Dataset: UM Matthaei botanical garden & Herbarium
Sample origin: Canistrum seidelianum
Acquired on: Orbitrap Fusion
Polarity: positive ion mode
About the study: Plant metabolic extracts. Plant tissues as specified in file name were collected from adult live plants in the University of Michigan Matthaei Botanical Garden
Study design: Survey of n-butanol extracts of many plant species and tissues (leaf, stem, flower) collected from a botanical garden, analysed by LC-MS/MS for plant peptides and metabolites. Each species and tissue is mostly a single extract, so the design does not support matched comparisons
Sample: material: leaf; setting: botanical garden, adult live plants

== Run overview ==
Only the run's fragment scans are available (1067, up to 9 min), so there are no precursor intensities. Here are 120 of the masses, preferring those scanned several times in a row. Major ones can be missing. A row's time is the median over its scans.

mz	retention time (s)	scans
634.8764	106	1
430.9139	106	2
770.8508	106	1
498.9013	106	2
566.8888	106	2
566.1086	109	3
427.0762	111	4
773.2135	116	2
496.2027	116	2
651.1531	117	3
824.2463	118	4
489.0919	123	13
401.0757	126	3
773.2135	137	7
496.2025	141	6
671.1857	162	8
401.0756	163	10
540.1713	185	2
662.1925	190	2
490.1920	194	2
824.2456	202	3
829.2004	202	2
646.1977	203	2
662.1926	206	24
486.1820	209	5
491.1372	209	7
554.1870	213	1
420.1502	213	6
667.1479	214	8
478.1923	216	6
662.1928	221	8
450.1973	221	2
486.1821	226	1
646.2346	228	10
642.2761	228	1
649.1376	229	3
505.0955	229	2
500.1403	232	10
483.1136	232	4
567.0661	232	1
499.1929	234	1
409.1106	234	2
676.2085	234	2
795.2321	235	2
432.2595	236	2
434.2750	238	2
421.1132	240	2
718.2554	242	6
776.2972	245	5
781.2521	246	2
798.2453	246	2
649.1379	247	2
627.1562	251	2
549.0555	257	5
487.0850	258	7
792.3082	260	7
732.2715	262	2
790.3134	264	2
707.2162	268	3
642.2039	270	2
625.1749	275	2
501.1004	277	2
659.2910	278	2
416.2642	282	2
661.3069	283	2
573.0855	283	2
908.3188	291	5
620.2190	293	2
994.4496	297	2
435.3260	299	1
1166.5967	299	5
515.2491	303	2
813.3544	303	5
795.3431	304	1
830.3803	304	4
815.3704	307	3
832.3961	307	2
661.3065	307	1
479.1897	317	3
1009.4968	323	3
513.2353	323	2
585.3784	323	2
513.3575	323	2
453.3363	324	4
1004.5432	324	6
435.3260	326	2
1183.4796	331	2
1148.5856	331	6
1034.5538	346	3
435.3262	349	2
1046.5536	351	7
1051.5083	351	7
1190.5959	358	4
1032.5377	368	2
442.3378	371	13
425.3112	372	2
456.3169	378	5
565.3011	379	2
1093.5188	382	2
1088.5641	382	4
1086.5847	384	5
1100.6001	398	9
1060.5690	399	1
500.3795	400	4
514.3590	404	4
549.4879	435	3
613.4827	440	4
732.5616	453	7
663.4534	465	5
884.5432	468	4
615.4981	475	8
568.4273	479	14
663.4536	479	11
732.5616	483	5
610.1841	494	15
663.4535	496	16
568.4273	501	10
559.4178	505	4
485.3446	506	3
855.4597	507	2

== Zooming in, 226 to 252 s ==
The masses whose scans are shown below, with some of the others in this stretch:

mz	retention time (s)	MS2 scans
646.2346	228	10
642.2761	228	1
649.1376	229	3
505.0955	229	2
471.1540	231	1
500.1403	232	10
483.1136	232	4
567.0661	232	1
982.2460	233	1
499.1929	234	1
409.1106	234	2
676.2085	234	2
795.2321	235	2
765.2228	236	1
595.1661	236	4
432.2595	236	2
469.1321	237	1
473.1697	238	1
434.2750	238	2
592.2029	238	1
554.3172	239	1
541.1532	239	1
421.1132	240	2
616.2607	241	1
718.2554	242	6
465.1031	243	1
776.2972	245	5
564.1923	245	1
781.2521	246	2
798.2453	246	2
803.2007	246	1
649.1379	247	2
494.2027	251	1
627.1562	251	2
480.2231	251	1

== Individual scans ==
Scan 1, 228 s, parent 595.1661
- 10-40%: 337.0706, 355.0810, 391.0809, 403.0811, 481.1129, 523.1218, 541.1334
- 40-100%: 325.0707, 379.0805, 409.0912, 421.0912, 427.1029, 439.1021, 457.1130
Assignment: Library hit: Vicenin 2; C27H30O15; [M+H]+; O=c1cc(-c2ccc(O)cc2)oc2c(C3OC(CO)C(O)C(O)C3O)c(O)c(C3OC(CO)C(O)C(O)C3O)c(O)c12. (Flavonoids).
Fragment ions: 325.0707 C18H13O6+; 337.0706 C19H13O6+; 355.0810 C19H15O7+; 427.1029 C22H19O9+ (C5H12O6 lost); 457.1130 C23H21O10+ (C4H10O5 lost); 481.1129 C25H21O10+; 523.1218 C27H23O11+; 541.1334 C27H25O12+ (3 H2O lost)

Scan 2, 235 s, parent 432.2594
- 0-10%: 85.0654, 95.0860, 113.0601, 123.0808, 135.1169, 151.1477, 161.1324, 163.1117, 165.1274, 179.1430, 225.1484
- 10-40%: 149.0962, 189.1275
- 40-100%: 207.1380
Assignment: Ion C21H38NO8+, likely [M+NH4]+ of C21H34O8; structure open.
Fragment ions: 95.0860 C7H11+; 113.0601 C6H9O2+; 123.0808 C8H11O+; 135.1169 C10H15+; 149.0962 C10H13O+; 161.1324 C12H17+; 163.1117 C11H15O+; 189.1275 C13H17O+; 207.1380 C13H19O2+; 225.1484 C13H21O3+

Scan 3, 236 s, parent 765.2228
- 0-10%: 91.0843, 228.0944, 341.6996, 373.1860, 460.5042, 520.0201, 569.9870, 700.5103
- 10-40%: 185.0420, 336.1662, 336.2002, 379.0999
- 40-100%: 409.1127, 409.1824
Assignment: Ion formula probably C33H42NaO19+.
Fragment ions: 185.0420 C6H10NaO5+; 373.1860 C18H29O8+; 379.0999 C16H20NaO9+

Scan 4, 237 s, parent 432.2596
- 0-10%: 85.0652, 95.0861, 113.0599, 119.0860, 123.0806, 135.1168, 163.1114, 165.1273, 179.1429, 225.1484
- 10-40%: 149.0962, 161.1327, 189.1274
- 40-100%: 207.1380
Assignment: Ion C21H38NO8+, likely [M+NH4]+ of C21H34O8; structure open.
Fragment ions: 95.0861 C7H11+; 113.0599 C6H9O2+; 119.0860 C9H11+; 123.0806 C8H11O+; 135.1168 C10H15+; 149.0962 C10H13O+; 161.1327 C12H17+; 163.1114 C11H15O+; 165.1273 C11H17O+; 189.1274 C13H17O+; 207.1380 C13H19O2+; 225.1484 C13H21O3+

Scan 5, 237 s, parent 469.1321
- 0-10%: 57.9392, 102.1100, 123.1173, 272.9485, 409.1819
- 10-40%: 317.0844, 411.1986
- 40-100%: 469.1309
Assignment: Ion formula probably C19H26NaO12+.

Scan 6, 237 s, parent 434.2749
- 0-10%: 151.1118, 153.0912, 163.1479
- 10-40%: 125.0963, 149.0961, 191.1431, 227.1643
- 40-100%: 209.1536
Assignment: Ion C21H40NO8+, likely [M+NH4]+ of C21H36O8; structure open.
Fragment ions: 125.0963 C8H13O+; 149.0961 C10H13O+; 191.1431 C13H19O+; 209.1536 C13H21O2+; 227.1643 C13H23O3+

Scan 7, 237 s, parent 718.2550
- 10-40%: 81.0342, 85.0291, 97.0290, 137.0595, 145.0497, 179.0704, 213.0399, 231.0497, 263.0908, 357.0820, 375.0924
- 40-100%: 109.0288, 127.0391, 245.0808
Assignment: Ion formula probably C31H44NO18+.
Fragment ions: 81.0342 C5H5O+; 85.0291 C4H5O2+; 97.0290 C5H5O2+; 109.0288 C6H5O2+; 127.0391 C6H7O3+; 137.0595 C8H9O2+; 145.0497 C6H9O4+; 179.0704 C10H11O3+; 213.0399 C9H9O6+; 231.0497 C9H11O7+; 245.0808 C14H13O4+; 263.0908 C14H15O5+; 357.0820 C15H17O10+; 375.0924 C15H19O11+

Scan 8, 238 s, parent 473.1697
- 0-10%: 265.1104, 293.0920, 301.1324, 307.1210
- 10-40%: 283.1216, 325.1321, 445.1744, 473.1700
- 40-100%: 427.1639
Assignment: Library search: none. Candidate ion formulas, none certain: C19H29N4O8S+, score 0.21. Losses from the precursor: CO to 445.1744, CH2O2 to 427.1639.

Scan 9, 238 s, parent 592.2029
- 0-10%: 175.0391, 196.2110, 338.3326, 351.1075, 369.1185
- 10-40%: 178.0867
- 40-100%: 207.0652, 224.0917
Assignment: Ion C28H34NO13+, likely [M+H]+ of C28H33NO13; structure open. Likely class: Organooxygen compounds.
Fragment ions: 175.0391 C10H7O3+; 178.0867 C10H12NO2+; 207.0652 C11H11O4+; 224.0917 C11H14NO4+; 351.1075 C17H19O8+; 369.1185 C17H21O9+

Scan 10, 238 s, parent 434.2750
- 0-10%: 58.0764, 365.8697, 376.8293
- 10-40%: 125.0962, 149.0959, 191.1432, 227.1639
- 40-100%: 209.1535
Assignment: Ion C21H40NO8+, likely [M+NH4]+ of C21H36O8; structure open.
Fragment ions: 125.0962 C8H13O+; 149.0959 C10H13O+; 191.1432 C13H19O+; 209.1535 C13H21O2+; 227.1639 C13H23O3+

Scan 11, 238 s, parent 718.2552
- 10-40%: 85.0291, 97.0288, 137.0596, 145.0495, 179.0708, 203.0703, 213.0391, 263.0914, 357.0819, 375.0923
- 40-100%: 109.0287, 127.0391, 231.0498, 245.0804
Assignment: Ion formula probably C31H44NO18+.
Fragment ions: 85.0291 C4H5O2+; 97.0288 C5H5O2+; 109.0287 C6H5O2+; 127.0391 C6H7O3+; 137.0596 C8H9O2+; 145.0495 C6H9O4+; 179.0708 C10H11O3+; 203.0703 C12H11O3+; 213.0391 C9H9O6+; 231.0498 C9H11O7+; 245.0804 C14H13O4+; 263.0914 C14H15O5+; 357.0819 C15H17O10+; 375.0923 C15H19O11+

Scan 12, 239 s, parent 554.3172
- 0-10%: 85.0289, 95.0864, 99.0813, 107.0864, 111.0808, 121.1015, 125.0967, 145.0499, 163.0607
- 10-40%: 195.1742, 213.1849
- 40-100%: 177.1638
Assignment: Ion C25H48NO12+, likely [M+NH4]+ of C25H44O12; structure open.
Fragment ions: 85.0289 C4H5O2+; 95.0864 C7H11+; 121.1015 C9H13+; 145.0499 C6H9O4+; 177.1638 C13H21+; 195.1742 C13H23O+; 213.1849 C13H25O2+

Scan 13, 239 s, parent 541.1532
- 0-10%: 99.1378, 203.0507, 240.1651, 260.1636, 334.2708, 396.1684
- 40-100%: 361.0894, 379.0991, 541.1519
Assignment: [M+Na]+ of C22H30O14; probably Sibiricose A5, COc1cc(C=CC(=O)OC2C(O)C(CO)OC2(CO)OC2OC(CO)C(O)C(O)C2O)ccc1O or a near isomer. Likely class: Cinnamic acids and derivatives.
Fragment ions: 361.0894 C16H18NaO8+ (C6H12O6 lost); 379.0991 C16H20NaO9+ (C6H10O5 lost); 541.1519 precursor
Structure candidates for C22H30O14 [M+Na]+, most likely first: Sibiricose A5, COc1cc(C=CC(=O)OC2C(O)C(CO)OC2(CO)OC2OC(CO)C(O)C(O)C2O)ccc1O: 0.07; COc1cc(C=CC(=O)OCC2OC(CO)(OC3OC(CO)C(O)C(O)C3O)C(O)C2O)ccc1O: 0.04; other: 0.89

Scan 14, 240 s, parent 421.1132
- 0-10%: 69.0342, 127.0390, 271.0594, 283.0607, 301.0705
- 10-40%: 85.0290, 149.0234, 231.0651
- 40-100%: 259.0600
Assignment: The ion is C20H21O10+.
Fragment ions: 85.0290 C4H5O2+; 149.0234 C8H5O3+; 231.0651 C13H11O4+ (C7H10O6 lost); 259.0600 C14H11O5+ (C6H10O5 lost)

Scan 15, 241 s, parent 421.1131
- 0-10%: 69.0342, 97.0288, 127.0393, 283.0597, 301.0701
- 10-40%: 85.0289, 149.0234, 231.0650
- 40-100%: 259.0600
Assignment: Ion C20H21O10+, likely [M+H]+ of C20H20O10; structure open.
Fragment ions: 85.0289 C4H5O2+; 127.0393 C6H7O3+; 149.0234 C8H5O3+; 231.0650 C13H11O4+ (C7H10O6 lost); 259.0600 C14H11O5+ (C6H10O5 lost)

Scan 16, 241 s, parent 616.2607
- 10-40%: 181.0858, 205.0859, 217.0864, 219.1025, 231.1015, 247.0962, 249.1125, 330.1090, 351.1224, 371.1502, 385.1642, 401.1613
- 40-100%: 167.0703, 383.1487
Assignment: Ion C28H42NO14+, likely [M+NH4]+ of C28H38O14; structure open. Likely class: Lignan glycosides.
Fragment ions: 167.0703 C9H11O3+; 181.0858 C10H13O3+; 205.0859 C12H13O3+; 217.0864 C13H13O3+; 219.1025 C13H15O3+; 231.1015 C14H15O3+; 247.0962 C14H15O4+; 249.1125 C14H17O4+; 330.1090 C18H18O6+•

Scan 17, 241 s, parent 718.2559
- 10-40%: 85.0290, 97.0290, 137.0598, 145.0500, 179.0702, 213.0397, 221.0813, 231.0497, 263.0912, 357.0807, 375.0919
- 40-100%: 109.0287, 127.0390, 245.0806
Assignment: Ion formula probably C31H44NO18+.
Fragment ions: 85.0290 C4H5O2+; 97.0290 C5H5O2+; 109.0287 C6H5O2+; 127.0390 C6H7O3+; 137.0598 C8H9O2+; 145.0500 C6H9O4+; 179.0702 C10H11O3+; 213.0397 C9H9O6+; 221.0813 C12H13O4+; 231.0497 C9H11O7+; 245.0806 C14H13O4+; 263.0912 C14H15O5+; 357.0807 C15H17O10+; 375.0919 C15H19O11+

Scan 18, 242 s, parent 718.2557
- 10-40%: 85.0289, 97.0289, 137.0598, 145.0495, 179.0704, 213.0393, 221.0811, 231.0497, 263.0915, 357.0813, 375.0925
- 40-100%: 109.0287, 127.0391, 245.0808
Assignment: Ion C31H44NO18+, likely [M+NH4]+ of C31H40O18; structure open.
Fragment ions: 85.0289 C4H5O2+; 97.0289 C5H5O2+; 109.0287 C6H5O2+; 127.0391 C6H7O3+; 137.0598 C8H9O2+; 145.0495 C6H9O4+; 179.0704 C10H11O3+; 213.0393 C9H9O6+; 221.0811 C12H13O4+; 231.0497 C9H11O7+; 245.0808 C14H13O4+; 263.0915 C14H15O5+; 357.0813 C15H17O10+; 375.0925 C15H19O11+

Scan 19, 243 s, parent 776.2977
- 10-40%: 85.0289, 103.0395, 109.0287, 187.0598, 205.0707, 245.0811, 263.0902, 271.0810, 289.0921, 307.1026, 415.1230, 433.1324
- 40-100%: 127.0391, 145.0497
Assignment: Ion C34H50NO19+, likely [M+NH4]+ of C34H46O19; structure open.
Fragment ions: 85.0289 C4H5O2+; 103.0395 C4H7O3+; 109.0287 C6H5O2+; 127.0391 C6H7O3+; 145.0497 C6H9O4+; 187.0598 C8H11O5+; 205.0707 C8H13O6+; 245.0811 C14H13O4+; 271.0810 C12H15O7+; 289.0921 C12H17O8+; 307.1026 C12H19O9+; 415.1230 C18H23O11+; 433.1324 C18H25O12+

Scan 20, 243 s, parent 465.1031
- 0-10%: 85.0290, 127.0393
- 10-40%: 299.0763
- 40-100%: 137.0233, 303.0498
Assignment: The ion is C21H21O12+.
Fragment ions: 137.0233 C7H5O3+; 299.0763 C13H15O8+ (C8H6O4 lost); 303.0498 C15H11O7+ (C6H10O5 lost)

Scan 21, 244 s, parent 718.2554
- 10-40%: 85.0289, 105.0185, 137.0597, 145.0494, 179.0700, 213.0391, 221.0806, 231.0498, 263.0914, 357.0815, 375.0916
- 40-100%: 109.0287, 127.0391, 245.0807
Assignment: Ion C31H44NO18+, likely [M+NH4]+ of C31H40O18; structure open.
Fragment ions: 85.0289 C4H5O2+; 105.0185 C3H5O4+; 109.0287 C6H5O2+; 127.0391 C6H7O3+; 137.0597 C8H9O2+; 145.0494 C6H9O4+; 179.0700 C10H11O3+; 213.0391 C9H9O6+; 221.0806 C12H13O4+; 231.0498 C9H11O7+; 245.0807 C14H13O4+; 263.0914 C14H15O5+; 357.0815 C15H17O10+; 375.0916 C15H19O11+

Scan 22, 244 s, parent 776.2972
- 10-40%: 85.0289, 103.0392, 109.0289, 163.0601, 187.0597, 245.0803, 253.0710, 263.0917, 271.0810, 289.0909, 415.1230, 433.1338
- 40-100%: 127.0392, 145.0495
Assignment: Ion C34H50NO19+, likely [M+NH4]+ of C34H46O19; structure open.
Fragment ions: 85.0289 C4H5O2+; 103.0392 C4H7O3+; 109.0289 C6H5O2+; 127.0392 C6H7O3+; 145.0495 C6H9O4+; 163.0601 C6H11O5+; 187.0597 C8H11O5+; 245.0803 C14H13O4+; 253.0710 C12H13O6+; 263.0917 C14H15O5+; 271.0810 C12H15O7+; 289.0909 C12H17O8+; 415.1230 C18H23O11+; 433.1338 C18H25O12+

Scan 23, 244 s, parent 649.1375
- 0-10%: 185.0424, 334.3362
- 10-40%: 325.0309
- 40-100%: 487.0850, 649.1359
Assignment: [M+Na]+ of C27H30O17; a weak lead is q-Gal-glu, O=c1c(OC2OC(CO)C(O)C(O)C2O)c(-c2ccc(O)c(O)c2)oc2cc(OC3OC(CO)C(O)C(O)C3O)cc(O)c12 or something close to it. Likely class: Flavonoids.
Fragment ions: 185.0424 C6H10NaO5+; 325.0309 C15H10NaO7+; 487.0850 C21H20NaO12+ (C6H10O5 lost); 649.1359 precursor

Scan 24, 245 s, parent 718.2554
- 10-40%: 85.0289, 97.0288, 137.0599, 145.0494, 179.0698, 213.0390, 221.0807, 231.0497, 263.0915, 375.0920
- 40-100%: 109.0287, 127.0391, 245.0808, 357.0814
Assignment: Ion C31H44NO18+, likely [M+NH4]+ of C31H40O18; structure open.
Fragment ions: 85.0289 C4H5O2+; 97.0288 C5H5O2+; 109.0287 C6H5O2+; 127.0391 C6H7O3+; 137.0599 C8H9O2+; 145.0494 C6H9O4+; 179.0698 C10H11O3+; 213.0390 C9H9O6+; 221.0807 C12H13O4+; 231.0497 C9H11O7+; 245.0808 C14H13O4+; 263.0915 C14H15O5+; 357.0814 C15H17O10+; 375.0920 C15H19O11+

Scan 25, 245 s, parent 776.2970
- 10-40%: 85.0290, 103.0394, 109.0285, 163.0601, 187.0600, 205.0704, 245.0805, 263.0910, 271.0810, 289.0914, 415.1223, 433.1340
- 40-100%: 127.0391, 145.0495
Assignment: Ion C34H50NO19+, likely [M+NH4]+ of C34H46O19; structure open.
Fragment ions: 85.0290 C4H5O2+; 103.0394 C4H7O3+; 109.0285 C6H5O2+; 127.0391 C6H7O3+; 145.0495 C6H9O4+; 163.0601 C6H11O5+; 187.0600 C8H11O5+; 205.0704 C8H13O6+; 245.0805 C14H13O4+; 263.0910 C14H15O5+; 271.0810 C12H15O7+; 289.0914 C12H17O8+; 415.1223 C18H23O11+; 433.1340 C18H25O12+

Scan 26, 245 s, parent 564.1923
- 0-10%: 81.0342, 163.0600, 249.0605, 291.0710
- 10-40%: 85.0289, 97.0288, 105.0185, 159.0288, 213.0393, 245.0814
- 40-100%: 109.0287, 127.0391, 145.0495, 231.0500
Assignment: Ion C23H34NO15+, likely [M+NH4]+ of C23H30O15; structure open.
Fragment ions: 81.0342 C5H5O+; 85.0289 C4H5O2+; 97.0288 C5H5O2+; 105.0185 C3H5O4+; 109.0287 C6H5O2+; 127.0391 C6H7O3+; 145.0495 C6H9O4+; 159.0288 C6H7O5+; 163.0600 C6H11O5+; 213.0393 C9H9O6+; 231.0500 C9H11O7+; 245.0814 C14H13O4+; 249.0605 C9H13O8+; 291.0710 C11H15O9+

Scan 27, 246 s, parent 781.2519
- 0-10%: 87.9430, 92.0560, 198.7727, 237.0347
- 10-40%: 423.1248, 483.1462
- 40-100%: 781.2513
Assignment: Appears at about the same time as scan 19, and the two masses fit one molecule, C34H46O19, as [M+NH4]+ there and [M+Na]+ here. The ion is then C34H46NaO19+.
Fragment ions: 483.1462 C20H28NaO12+; 781.2513 precursor

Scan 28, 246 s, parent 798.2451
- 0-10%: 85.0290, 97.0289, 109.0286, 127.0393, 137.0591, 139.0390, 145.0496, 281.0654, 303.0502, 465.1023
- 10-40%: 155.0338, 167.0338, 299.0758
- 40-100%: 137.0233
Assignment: Ion C35H44NO20+, likely [M+NH4]+ of C35H40O20; structure open.
Fragment ions: 85.0290 C4H5O2+; 127.0393 C6H7O3+; 137.0233 C7H5O3+; 145.0496 C6H9O4+; 155.0338 C7H7O4+; 167.0338 C8H7O4+; 281.0654 C13H13O7+; 299.0758 C13H15O8+; 465.1023 C21H21O12+

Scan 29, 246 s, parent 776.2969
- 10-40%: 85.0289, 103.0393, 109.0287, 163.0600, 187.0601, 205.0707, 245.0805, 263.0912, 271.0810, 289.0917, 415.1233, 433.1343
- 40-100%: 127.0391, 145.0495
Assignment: Ion C34H50NO19+, likely [M+NH4]+ of C34H46O19; structure open.
Fragment ions: 85.0289 C4H5O2+; 103.0393 C4H7O3+; 109.0287 C6H5O2+; 127.0391 C6H7O3+; 145.0495 C6H9O4+; 163.0600 C6H11O5+; 187.0601 C8H11O5+; 205.0707 C8H13O6+; 245.0805 C14H13O4+; 263.0912 C14H15O5+; 271.0810 C12H15O7+; 289.0917 C12H17O8+; 415.1233 C18H23O11+; 433.1343 C18H25O12+

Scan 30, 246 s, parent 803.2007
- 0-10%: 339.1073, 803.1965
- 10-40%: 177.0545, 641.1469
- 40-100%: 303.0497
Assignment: Elutes with scan 28, and together they fit one molecule, C35H40O20, as [M+NH4]+ there and [M+Na]+ here. From this scan alone: Ion C37H39O20+, likely [M+H]+ of C37H38O20; structure open. Likely class: Flavonoids.
Fragment ions: 177.0545 C10H9O3+; 303.0497 C15H11O7+; 803.1965 precursor
Structure candidates for C37H38O20 [M+H]+, most likely first: COc1cc(C=CC(=O)OCC2OC(OC3C(Oc4c(-c5ccc(O)c(O)c5)oc5cc(O)cc(O)c5c4=O)OC(CO)C(O)C3O)C(O)C(O)C2O)ccc1O: 0.18; COc1cc(C=CC(=O)OCC2OC(Oc3c(-c4ccc(O)c(O)c4)oc4cc(O)cc(O)c4c3=O)C(OC3OC(CO)C(O)C(O)C3O)C(O)C2O)ccc1O: 0.14; COc1cc(C=CC(=O)OC2C(Oc3c(-c4ccc(O)c(O)c4)oc4cc(OC5OC(CO)C(O)C(O)C5O)cc(O)c4c3=O)OC(CO)C(O)C2O)ccc1O: 0.04; other: 0.64

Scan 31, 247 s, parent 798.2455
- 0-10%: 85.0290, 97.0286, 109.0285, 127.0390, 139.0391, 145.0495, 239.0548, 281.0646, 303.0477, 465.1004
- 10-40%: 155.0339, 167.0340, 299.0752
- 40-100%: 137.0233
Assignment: Ion C35H44NO20+, likely [M+NH4]+ of C35H40O20; structure open.
Fragment ions: 127.0390 C6H7O3+; 137.0233 C7H5O3+; 145.0495 C6H9O4+; 155.0339 C7H7O4+; 167.0340 C8H7O4+; 281.0646 C13H13O7+; 299.0752 C13H15O8+

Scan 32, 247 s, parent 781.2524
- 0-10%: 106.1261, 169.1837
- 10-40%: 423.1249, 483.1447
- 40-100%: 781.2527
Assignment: Appears at about the same time as scan 19, and the two masses fit one molecule, C34H46O19, as [M+NH4]+ there and [M+Na]+ here. That would make the ion C34H46NaO19+.

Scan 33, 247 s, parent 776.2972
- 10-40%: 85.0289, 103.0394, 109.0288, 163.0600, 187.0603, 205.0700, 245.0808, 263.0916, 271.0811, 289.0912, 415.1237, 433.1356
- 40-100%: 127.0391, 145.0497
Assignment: Ion C34H50NO19+, likely [M+NH4]+ of C34H46O19; structure open.
Fragment ions: 85.0289 C4H5O2+; 103.0394 C4H7O3+; 109.0288 C6H5O2+; 127.0391 C6H7O3+; 145.0497 C6H9O4+; 163.0600 C6H11O5+; 187.0603 C8H11O5+; 205.0700 C8H13O6+; 245.0808 C14H13O4+; 263.0916 C14H15O5+; 271.0811 C12H15O7+; 289.0912 C12H17O8+; 415.1237 C18H23O11+; 433.1356 C18H25O12+

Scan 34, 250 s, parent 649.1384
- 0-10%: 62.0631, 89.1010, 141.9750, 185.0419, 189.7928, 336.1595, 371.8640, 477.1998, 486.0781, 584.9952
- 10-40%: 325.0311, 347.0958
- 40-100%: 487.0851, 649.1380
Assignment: [M+Na]+ of C27H30O17; a weak lead is q-Gal-glu, O=c1c(OC2OC(CO)C(O)C(O)C2O)c(-c2ccc(O)c(O)c2)oc2cc(OC3OC(CO)C(O)C(O)C3O)cc(O)c12 or something close to it. Likely class: Flavonoids.
Fragment ions: 185.0419 C6H10NaO5+; 325.0311 C15H10NaO7+; 487.0851 C21H20NaO12+ (C6H10O5 lost); 649.1380 precursor
Structure candidates for C27H30O17 [M+Na]+, most likely first: q-Gal-glu, O=c1c(OC2OC(CO)C(O)C(O)C2O)c(-c2ccc(O)c(O)c2)oc2cc(OC3OC(CO)C(O)C(O)C3O)cc(O)c12: 0.10; other: 0.90

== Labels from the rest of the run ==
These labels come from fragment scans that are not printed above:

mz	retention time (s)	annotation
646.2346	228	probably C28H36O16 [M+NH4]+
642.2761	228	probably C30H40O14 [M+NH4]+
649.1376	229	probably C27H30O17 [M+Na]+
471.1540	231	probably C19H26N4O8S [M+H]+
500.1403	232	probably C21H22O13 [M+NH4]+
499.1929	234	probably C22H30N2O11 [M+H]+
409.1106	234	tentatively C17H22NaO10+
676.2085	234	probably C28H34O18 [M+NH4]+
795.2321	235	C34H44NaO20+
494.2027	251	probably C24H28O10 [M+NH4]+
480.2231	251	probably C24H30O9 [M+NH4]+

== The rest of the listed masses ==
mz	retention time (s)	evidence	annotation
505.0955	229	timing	probably [M+Na]+ of the molecule that gives 500.1403 (C21H22O13)
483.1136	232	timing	probably [M+H]+ of the molecule that gives 500.1403 (C21H22O13)
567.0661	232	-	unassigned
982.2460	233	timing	probably [2M+NH4]+ of the molecule that gives 500.1403 (C21H22O13)
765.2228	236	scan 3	tentatively C33H42NaO19+
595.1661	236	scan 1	putatively Vicenin 2, C27H30O15 [M+H]+
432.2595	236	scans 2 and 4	probably C21H34O8 [M+NH4]+
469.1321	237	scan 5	tentatively C19H26NaO12+
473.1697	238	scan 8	unassigned
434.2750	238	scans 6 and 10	probably C21H36O8 [M+NH4]+
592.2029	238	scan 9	probably C28H33NO13 [M+H]+
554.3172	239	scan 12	probably C25H44O12 [M+NH4]+
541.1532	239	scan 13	likely Sibiricose A5 or an isomer, C22H30O14 [M+Na]+
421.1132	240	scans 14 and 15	probably C20H20O10 [M+H]+
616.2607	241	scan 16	probably C28H38O14 [M+NH4]+
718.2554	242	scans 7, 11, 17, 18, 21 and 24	probably C31H40O18 [M+NH4]+
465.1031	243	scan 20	C21H21O12+
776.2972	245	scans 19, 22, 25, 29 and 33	probably C34H46O19 [M+NH4]+
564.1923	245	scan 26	probably C23H30O15 [M+NH4]+
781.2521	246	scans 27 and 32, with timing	probably [M+Na]+ of the molecule that gives 776.2972 (C34H46O19)
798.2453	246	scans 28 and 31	probably C35H40O20 [M+NH4]+
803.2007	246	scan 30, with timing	probably C37H38O20 [M+H]+, though it may just be [M+Na]+ of the molecule that gives 798.2453 (C35H40O20)
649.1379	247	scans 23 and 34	tentatively q-Gal-glu or an isomer, C27H30O17 [M+Na]+
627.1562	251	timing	probably [M+H]+ of the molecule that gives 649.1379 (tentatively q-Gal-glu or an isomer)

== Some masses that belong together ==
- At 232 s, 4 masses probably come from one molecule, C21H22O13: 500.1403 [M+NH4]+, 483.1136 [M+H]+, 505.0955 [M+Na]+ and 982.2460 [2M+NH4]+.
- At 245 s, 2 masses probably come from one molecule, C34H46O19: 776.2972 [M+NH4]+ and 781.2521 [M+Na]+.
- At 247 s, 2 masses probably come from one molecule, tentatively q-Gal-glu or an isomer (C27H30O17): 649.1379 [M+Na]+ and 627.1562 [M+H]+.